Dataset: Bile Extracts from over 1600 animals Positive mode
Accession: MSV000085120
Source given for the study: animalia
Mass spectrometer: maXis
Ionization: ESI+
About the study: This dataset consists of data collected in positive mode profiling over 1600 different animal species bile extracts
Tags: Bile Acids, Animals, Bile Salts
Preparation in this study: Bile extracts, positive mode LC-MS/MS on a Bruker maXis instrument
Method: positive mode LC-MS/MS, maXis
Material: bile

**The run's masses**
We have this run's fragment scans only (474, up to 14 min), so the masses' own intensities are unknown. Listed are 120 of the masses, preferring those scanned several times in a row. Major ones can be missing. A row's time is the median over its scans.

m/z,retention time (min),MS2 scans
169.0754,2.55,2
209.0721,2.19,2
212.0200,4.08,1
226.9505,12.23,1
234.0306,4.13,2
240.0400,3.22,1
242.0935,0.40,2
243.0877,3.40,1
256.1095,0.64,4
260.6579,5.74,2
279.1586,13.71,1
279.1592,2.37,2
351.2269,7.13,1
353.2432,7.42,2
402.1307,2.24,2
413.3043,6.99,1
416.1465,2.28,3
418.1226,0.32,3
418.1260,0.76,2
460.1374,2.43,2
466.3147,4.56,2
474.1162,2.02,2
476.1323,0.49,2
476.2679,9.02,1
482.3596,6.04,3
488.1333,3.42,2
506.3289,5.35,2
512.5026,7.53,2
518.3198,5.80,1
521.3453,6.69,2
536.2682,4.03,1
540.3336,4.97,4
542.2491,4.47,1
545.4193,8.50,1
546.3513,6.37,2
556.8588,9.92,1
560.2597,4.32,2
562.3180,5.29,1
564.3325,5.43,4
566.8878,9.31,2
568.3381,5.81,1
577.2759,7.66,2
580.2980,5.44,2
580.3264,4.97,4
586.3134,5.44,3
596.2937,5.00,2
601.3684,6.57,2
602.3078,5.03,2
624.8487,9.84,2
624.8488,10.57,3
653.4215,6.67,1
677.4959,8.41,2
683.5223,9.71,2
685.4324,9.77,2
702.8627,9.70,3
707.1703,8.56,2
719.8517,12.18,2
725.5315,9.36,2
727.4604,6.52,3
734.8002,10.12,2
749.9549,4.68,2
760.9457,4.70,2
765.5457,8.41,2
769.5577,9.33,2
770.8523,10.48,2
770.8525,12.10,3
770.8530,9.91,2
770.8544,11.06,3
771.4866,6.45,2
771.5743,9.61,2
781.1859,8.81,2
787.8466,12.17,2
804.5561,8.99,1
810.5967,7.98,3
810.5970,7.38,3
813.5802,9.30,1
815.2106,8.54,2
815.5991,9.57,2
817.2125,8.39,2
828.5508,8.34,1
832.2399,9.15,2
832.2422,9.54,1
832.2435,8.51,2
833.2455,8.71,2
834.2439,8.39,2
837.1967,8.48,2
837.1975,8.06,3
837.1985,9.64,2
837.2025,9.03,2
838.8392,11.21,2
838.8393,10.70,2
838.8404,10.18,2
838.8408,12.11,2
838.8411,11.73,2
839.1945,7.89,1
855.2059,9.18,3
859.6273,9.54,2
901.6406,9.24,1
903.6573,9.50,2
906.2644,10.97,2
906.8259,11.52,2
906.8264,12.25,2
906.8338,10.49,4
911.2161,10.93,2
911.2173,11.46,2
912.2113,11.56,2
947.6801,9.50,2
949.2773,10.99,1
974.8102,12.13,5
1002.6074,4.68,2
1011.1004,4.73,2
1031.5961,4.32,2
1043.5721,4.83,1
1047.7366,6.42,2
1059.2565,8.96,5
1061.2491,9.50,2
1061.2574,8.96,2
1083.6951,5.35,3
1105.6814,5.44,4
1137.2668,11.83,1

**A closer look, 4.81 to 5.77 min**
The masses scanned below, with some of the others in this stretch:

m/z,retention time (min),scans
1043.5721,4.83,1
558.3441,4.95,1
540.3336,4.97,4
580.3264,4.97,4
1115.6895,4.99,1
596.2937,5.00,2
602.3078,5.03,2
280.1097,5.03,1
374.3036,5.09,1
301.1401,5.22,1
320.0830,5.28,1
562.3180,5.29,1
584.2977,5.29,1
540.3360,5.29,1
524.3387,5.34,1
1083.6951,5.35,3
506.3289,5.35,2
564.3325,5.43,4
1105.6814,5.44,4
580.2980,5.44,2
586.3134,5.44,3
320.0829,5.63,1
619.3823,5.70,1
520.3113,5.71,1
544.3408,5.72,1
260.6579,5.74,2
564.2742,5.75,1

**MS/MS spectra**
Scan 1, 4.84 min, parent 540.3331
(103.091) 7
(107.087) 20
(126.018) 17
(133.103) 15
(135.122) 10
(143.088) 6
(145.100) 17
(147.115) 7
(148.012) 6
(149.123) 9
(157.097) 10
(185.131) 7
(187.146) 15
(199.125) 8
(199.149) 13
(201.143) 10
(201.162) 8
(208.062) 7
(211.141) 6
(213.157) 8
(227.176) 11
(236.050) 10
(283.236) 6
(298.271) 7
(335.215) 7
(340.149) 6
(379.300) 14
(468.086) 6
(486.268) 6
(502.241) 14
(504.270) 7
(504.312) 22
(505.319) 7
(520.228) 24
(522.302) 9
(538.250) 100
Ion formula C29H50NO6S+; adduct and structure open. A better scan would help confirm this. Some main peaks are unassigned, so the spectrum may be mixed.

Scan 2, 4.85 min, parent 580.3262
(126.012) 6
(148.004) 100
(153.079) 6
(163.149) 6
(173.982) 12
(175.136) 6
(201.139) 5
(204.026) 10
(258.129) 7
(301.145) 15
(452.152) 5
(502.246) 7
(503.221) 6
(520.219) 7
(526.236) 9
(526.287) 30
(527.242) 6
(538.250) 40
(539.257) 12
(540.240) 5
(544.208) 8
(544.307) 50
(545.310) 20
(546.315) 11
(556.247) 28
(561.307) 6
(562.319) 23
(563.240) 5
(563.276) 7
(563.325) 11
C29H51NNaO7S+; most likely C29H51NO7S as [M+Na]+. No structure assigned. Confidence 0.76. Likely class: Steroids and steroid derivatives.
Peak formulas, by exact mass:
  m/z 163.149 C12H19+
  m/z 173.982 C3H5NNaO4S+
  m/z 204.026 C8H7NNaO4+
  m/z 562.319 C29H49NNaO6S+ loss of H2O

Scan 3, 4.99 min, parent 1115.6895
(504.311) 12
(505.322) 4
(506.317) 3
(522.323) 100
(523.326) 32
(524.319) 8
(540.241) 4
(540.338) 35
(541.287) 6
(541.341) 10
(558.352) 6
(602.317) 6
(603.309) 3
Ion formula C58H103N2O14S2+; adduct and structure open. This ion alone may not settle the call. Some main peaks are unassigned, so the spectrum may be mixed.

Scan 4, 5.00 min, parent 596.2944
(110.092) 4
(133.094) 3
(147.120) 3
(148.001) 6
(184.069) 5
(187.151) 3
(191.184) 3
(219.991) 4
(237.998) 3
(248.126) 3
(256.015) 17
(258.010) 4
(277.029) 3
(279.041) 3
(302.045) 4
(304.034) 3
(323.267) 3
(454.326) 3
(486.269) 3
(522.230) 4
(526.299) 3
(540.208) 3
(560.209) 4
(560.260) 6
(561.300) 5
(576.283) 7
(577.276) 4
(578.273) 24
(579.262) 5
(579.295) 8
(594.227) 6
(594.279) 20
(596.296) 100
Ion formula probably C29H51KNO7S+. This ion alone may not settle the call.

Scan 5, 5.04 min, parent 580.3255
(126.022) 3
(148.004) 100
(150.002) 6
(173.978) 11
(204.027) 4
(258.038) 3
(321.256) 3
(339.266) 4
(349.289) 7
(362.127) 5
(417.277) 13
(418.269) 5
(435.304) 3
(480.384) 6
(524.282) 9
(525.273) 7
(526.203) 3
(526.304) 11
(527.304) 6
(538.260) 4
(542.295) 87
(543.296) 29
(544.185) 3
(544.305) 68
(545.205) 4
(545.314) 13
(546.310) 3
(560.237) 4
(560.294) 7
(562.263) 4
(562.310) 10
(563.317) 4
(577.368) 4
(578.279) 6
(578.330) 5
Tentatively CC(CCCC(C)C1CCC2C3C(O)CC4CC(O)CCC4(C)C3CC(O)C12C)C(=O)NCCS(=O)(=O)O or a related isomer (C29H51NO7S, [M+Na]+). Confidence 0.50. Likely class: Steroids and steroid derivatives.
Candidates for C29H51NO7S [M+Na]+, with the chance of each:
  CC(CCCC(C)C1CCC2C3C(O)CC4CC(O)CCC4(C)C3CC(O)C12C)C(=O)NCCS(=O)(=O)O: 0.10
  CC(CCC(O)C(C)C(=O)NCCS(=O)(=O)O)C1CCC2C3C(O)CC4CC(O)CCC4(C)C3CCC12C (in silico): 0.05
  other: 0.85

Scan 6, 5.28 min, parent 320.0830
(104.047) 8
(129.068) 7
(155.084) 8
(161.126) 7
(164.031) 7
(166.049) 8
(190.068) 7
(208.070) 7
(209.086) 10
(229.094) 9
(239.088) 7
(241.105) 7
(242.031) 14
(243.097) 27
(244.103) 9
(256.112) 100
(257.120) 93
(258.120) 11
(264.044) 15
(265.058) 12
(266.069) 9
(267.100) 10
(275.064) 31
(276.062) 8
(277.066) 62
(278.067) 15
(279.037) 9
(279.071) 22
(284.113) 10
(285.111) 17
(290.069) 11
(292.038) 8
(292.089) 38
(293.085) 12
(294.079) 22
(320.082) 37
Ion formula probably C20H15ClNO+. Confidence 0.56.
Peak formulas, by exact mass:
  m/z 129.068 C10H9+ loss of C10H6ClNO
  m/z 155.084 C12H11+ loss of C8H4ClNO
  m/z 256.112 C19H14N+ loss of CHClO
  m/z 275.064 C19H12Cl+ loss of CH3NO
  m/z 292.089 C19H15ClN+ loss of CO
  m/z 320.082 C20H15ClNO+ (precursor)

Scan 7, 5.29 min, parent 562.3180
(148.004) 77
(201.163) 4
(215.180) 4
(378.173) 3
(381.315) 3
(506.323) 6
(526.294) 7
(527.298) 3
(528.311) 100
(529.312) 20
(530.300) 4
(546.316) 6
Ion formula probably C29H49NNaO6S+. A better scan would help confirm this.

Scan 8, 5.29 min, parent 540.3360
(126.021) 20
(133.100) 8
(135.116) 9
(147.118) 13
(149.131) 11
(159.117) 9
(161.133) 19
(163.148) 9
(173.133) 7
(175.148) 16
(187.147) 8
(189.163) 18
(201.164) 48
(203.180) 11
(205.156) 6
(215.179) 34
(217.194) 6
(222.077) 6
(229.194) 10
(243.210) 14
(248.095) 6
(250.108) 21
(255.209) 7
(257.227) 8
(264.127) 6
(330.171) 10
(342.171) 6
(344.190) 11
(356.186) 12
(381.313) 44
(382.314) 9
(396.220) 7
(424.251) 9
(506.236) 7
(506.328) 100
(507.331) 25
Ion formula probably C29H50NO6S+. Confidence 0.65.
Peak formulas, by exact mass:
  m/z 126.021 C2H8NO3S+
  m/z 133.100 C10H13+
  m/z 135.116 C10H15+
  m/z 147.118 C11H15+
  m/z 149.131 C11H17+
  m/z 159.117 C12H15+
  m/z 161.133 C12H17+
  m/z 163.148 C12H19+
  m/z 173.133 C13H17+
  m/z 175.148 C13H19+
  m/z 187.147 C14H19+
  m/z 189.163 C14H21+
  m/z 201.164 C15H21+
  m/z 203.180 C15H23+
  m/z 205.156 C14H21O+
  m/z 215.179 C16H23+
  m/z 217.194 C16H25+
  m/z 222.077 C11H12NO4+
  m/z 229.194 C17H25+
  m/z 243.210 C18H27+
  m/z 248.095 C10H18NO4S+
  m/z 250.108 C13H16NO4+
  m/z 255.209 C19H27+
  m/z 264.127 C11H22NO4S+
  m/z 330.171 C16H28NO4S+
  m/z 342.171 C17H28NO4S+ loss of C12H22O2
  m/z 344.190 C17H30NO4S+ loss of C12H20O2
  m/z 356.186 C18H30NO4S+ loss of C11H20O2
  m/z 381.313 C27H41O+
  m/z 396.220 C21H34NO4S+ loss of C8H16O2
  m/z 424.251 C23H38NO4S+ loss of C6H12O2

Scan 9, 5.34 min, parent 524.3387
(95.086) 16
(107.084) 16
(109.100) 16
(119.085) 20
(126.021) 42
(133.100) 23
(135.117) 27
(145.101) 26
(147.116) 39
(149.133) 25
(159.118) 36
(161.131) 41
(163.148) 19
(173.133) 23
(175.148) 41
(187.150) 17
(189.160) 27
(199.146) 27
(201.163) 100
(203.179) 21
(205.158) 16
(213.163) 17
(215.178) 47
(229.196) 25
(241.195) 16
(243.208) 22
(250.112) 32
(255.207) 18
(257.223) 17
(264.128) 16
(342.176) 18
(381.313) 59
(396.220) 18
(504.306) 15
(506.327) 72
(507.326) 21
Tentatively 3alpha,7alpha-dihydroxy-5beta-cholestan-26-oyl taurine, CC(CCCC(C)C1CCC2C3C(O)CC4CC(O)CCC4(C)C3CCC12C)C(=O)NCCS(=O)(=O)O or a related isomer (C29H51NO6S, [M+H-H2O]+). Confidence 0.51. Likely class: Steroids and steroid derivatives.
Peak formulas, by exact mass:
  m/z 95.086 C7H11+
  m/z 107.084 C8H11+
  m/z 109.100 C8H13+
  m/z 119.085 C9H11+
  m/z 126.021 C2H8NO3S+
  m/z 133.100 C10H13+
  m/z 135.117 C10H15+
  m/z 145.101 C11H13+
  m/z 147.116 C11H15+
  m/z 149.133 C11H17+
  m/z 159.118 C12H15+
  m/z 161.131 C12H17+
  m/z 163.148 C12H19+
  m/z 173.133 C13H17+
  m/z 175.148 C13H19+
  m/z 187.150 C11H23S+
  m/z 199.146 C15H19+
  m/z 201.163 C15H21+
  m/z 203.179 C15H23+
  m/z 205.158 C14H21O+
  m/z 213.163 C16H21+
  m/z 215.178 C16H23+
  m/z 241.195 C18H25+
  m/z 243.208 C18H27+
  m/z 250.112 C10H20NO4S+
  m/z 264.128 C11H22NO4S+
  m/z 342.176 C17H28NO4S+ loss of C12H22O
  m/z 381.313 C27H41O+
  m/z 396.220 C21H34NO4S+ loss of C8H16O
  m/z 506.327 C29H48NO4S+ loss of H2O
Candidates for C29H51NO6S [M+H-H2O]+, with the chance of each:
  3alpha,7alpha-dihydroxy-5beta-cholestan-26-oyl taurine, CC(CCCC(C)C1CCC2C3C(O)CC4CC(O)CCC4(C)C3CCC12C)C(=O)NCCS(=O)(=O)O: 0.41
  other: 0.59

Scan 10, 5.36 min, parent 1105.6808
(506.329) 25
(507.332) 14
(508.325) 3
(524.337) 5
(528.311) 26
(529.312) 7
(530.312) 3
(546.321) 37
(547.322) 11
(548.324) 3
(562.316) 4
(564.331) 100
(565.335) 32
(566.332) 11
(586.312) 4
Ion formula probably C58H102N2NaO12S2+. Some main peaks are unassigned, so the spectrum may be mixed.

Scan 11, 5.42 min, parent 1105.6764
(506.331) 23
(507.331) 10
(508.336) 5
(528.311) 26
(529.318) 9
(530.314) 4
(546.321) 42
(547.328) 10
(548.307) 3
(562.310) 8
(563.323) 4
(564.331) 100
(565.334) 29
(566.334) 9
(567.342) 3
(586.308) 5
Ion formula probably C58H102N2NaO12S2+. Some main peaks are unassigned, so the spectrum may be mixed.

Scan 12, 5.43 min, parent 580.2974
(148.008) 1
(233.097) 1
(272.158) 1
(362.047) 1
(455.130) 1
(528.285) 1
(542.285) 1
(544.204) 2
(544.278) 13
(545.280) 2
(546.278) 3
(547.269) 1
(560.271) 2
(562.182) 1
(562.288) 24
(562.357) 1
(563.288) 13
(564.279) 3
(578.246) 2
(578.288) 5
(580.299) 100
Mass differences fit H2O to 562.288, 2 H2O to 544.278.

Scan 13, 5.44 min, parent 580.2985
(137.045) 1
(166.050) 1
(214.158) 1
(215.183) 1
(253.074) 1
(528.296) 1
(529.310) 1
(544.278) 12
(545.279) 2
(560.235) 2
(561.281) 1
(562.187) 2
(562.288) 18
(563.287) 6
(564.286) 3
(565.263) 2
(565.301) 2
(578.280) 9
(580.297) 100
Mass differences fit H2O to 562.288, 2 H2O to 544.278.

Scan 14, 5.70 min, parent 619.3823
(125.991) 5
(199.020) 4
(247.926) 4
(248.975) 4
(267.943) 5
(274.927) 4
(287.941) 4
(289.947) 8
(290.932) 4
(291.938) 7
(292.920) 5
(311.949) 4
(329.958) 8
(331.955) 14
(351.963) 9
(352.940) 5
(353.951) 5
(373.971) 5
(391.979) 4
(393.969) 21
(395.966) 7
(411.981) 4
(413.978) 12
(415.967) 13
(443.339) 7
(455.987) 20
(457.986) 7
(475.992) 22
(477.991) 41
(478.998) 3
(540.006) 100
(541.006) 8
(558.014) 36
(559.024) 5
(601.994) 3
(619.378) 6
Ion formula C35H55O9+; adduct and structure open. A better scan would help confirm this. Some main peaks are unassigned, so the spectrum may be mixed.

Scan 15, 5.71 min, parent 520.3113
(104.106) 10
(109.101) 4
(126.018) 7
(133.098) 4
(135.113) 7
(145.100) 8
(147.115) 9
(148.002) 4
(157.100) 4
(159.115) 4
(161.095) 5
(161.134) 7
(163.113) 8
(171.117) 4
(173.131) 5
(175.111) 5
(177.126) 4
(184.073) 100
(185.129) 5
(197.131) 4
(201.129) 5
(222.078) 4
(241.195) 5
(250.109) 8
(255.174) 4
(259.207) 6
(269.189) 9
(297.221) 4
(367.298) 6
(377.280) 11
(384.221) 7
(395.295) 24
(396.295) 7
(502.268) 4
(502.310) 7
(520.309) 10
Small ions: 126.018 C5H4NO3+, 104.106 C5H14NO+.

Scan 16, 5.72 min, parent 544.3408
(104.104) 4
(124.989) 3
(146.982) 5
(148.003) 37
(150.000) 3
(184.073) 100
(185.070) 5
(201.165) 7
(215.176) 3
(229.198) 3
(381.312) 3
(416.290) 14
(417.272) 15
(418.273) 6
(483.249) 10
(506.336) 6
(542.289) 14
C28H51NO7P+; most likely C28H50NO7P as [M+H]+. No structure assigned. Confidence 0.73. Likely class: Glycerophospholipids.
Peak formulas, by exact mass:
  m/z 184.073 C5H15NO4P+
  m/z 201.165 C15H21+
  m/z 416.290 C22H43NO4P+ loss of C6H8O3

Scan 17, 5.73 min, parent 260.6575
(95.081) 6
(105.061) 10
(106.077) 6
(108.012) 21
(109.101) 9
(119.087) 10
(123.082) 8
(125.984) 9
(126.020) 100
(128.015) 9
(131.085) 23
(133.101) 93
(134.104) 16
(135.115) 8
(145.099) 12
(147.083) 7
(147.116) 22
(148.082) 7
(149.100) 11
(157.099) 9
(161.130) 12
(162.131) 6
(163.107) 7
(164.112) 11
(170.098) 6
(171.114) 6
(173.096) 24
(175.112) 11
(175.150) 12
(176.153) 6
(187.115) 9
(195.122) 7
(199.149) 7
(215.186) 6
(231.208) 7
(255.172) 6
Unassigned.

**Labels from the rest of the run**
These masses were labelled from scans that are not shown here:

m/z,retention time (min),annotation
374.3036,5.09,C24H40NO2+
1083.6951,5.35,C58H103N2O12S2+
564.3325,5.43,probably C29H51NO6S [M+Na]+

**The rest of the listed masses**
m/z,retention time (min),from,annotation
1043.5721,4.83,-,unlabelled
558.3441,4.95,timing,probably [M+H]+ of the molecule that gives 580.3264 (C29H51NO7S)
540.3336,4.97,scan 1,probably C29H50NO6S+ (the spectrum may be mixed)
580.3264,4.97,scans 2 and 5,"tentatively CC(CCCC(C)C1CCC2C3C(O)CC4CC(O)CCC4(C)C3CC(O)C12C)C(=O)NCCS(=O)(=O)O or an isomer, C29H51NO7S [M+Na]+"
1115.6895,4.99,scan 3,probably C58H103N2O14S2+ (the spectrum may be mixed)
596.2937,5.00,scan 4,tentatively C29H51KNO7S+
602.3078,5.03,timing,probably [M+2Na-H]+ of the molecule that gives 580.3264 (C29H51NO7S)
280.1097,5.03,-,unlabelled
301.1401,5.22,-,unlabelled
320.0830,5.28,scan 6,tentatively C20H15ClNO+
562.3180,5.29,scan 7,tentatively C29H49NNaO6S+
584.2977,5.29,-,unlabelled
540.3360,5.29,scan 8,tentatively C29H50NO6S+
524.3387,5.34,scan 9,"tentatively 3alpha,7alpha-dihydroxy-5beta-cholestan-26-oyl taurine or an isomer, C29H51NO6S [M+H-H2O]+"
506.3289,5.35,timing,probably [M+H-2H2O]+ of the molecule that gives 524.3387 (C29H51NO6S)
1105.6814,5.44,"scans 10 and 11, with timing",probably [2M+Na]+ of the molecule that gives 564.3325 (C29H51NO6S)
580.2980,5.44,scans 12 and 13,unlabelled
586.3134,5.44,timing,probably [M+2Na-H]+ of the molecule that gives 564.3325 (C29H51NO6S)
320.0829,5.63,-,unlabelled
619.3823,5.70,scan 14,probably C35H55O9+ (the spectrum may be mixed)
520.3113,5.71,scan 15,unlabelled
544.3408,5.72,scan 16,probably C28H50NO7P [M+H]+
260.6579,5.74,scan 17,unlabelled
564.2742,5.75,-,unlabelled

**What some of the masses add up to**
- At 4.97 min, 3 masses probably come from one molecule, tentatively CC(CCCC(C)C1CCC2C3C(O)CC4CC(O)CCC4(C)C3CC(O)C12C)C(=O)NCCS(=O)(=O)O or an isomer (C29H51NO7S): 580.3264 [M+Na]+, 558.3441 [M+H]+ and 602.3078 [M+2Na-H]+.
- At 5.34 min, 2 masses probably come from one molecule, tentatively 3alpha,7alpha-dihydroxy-5beta-cholestan-26-oyl taurine or an isomer (C29H51NO6S): 524.3387 [M+H-H2O]+ and 506.3289 [M+H-2H2O]+.
- At 5.43 min, 3 masses probably come from one molecule, C29H51NO6S: 564.3325 [M+Na]+, 586.3134 [M+2Na-H]+ and 1105.6814 [2M+Na]+.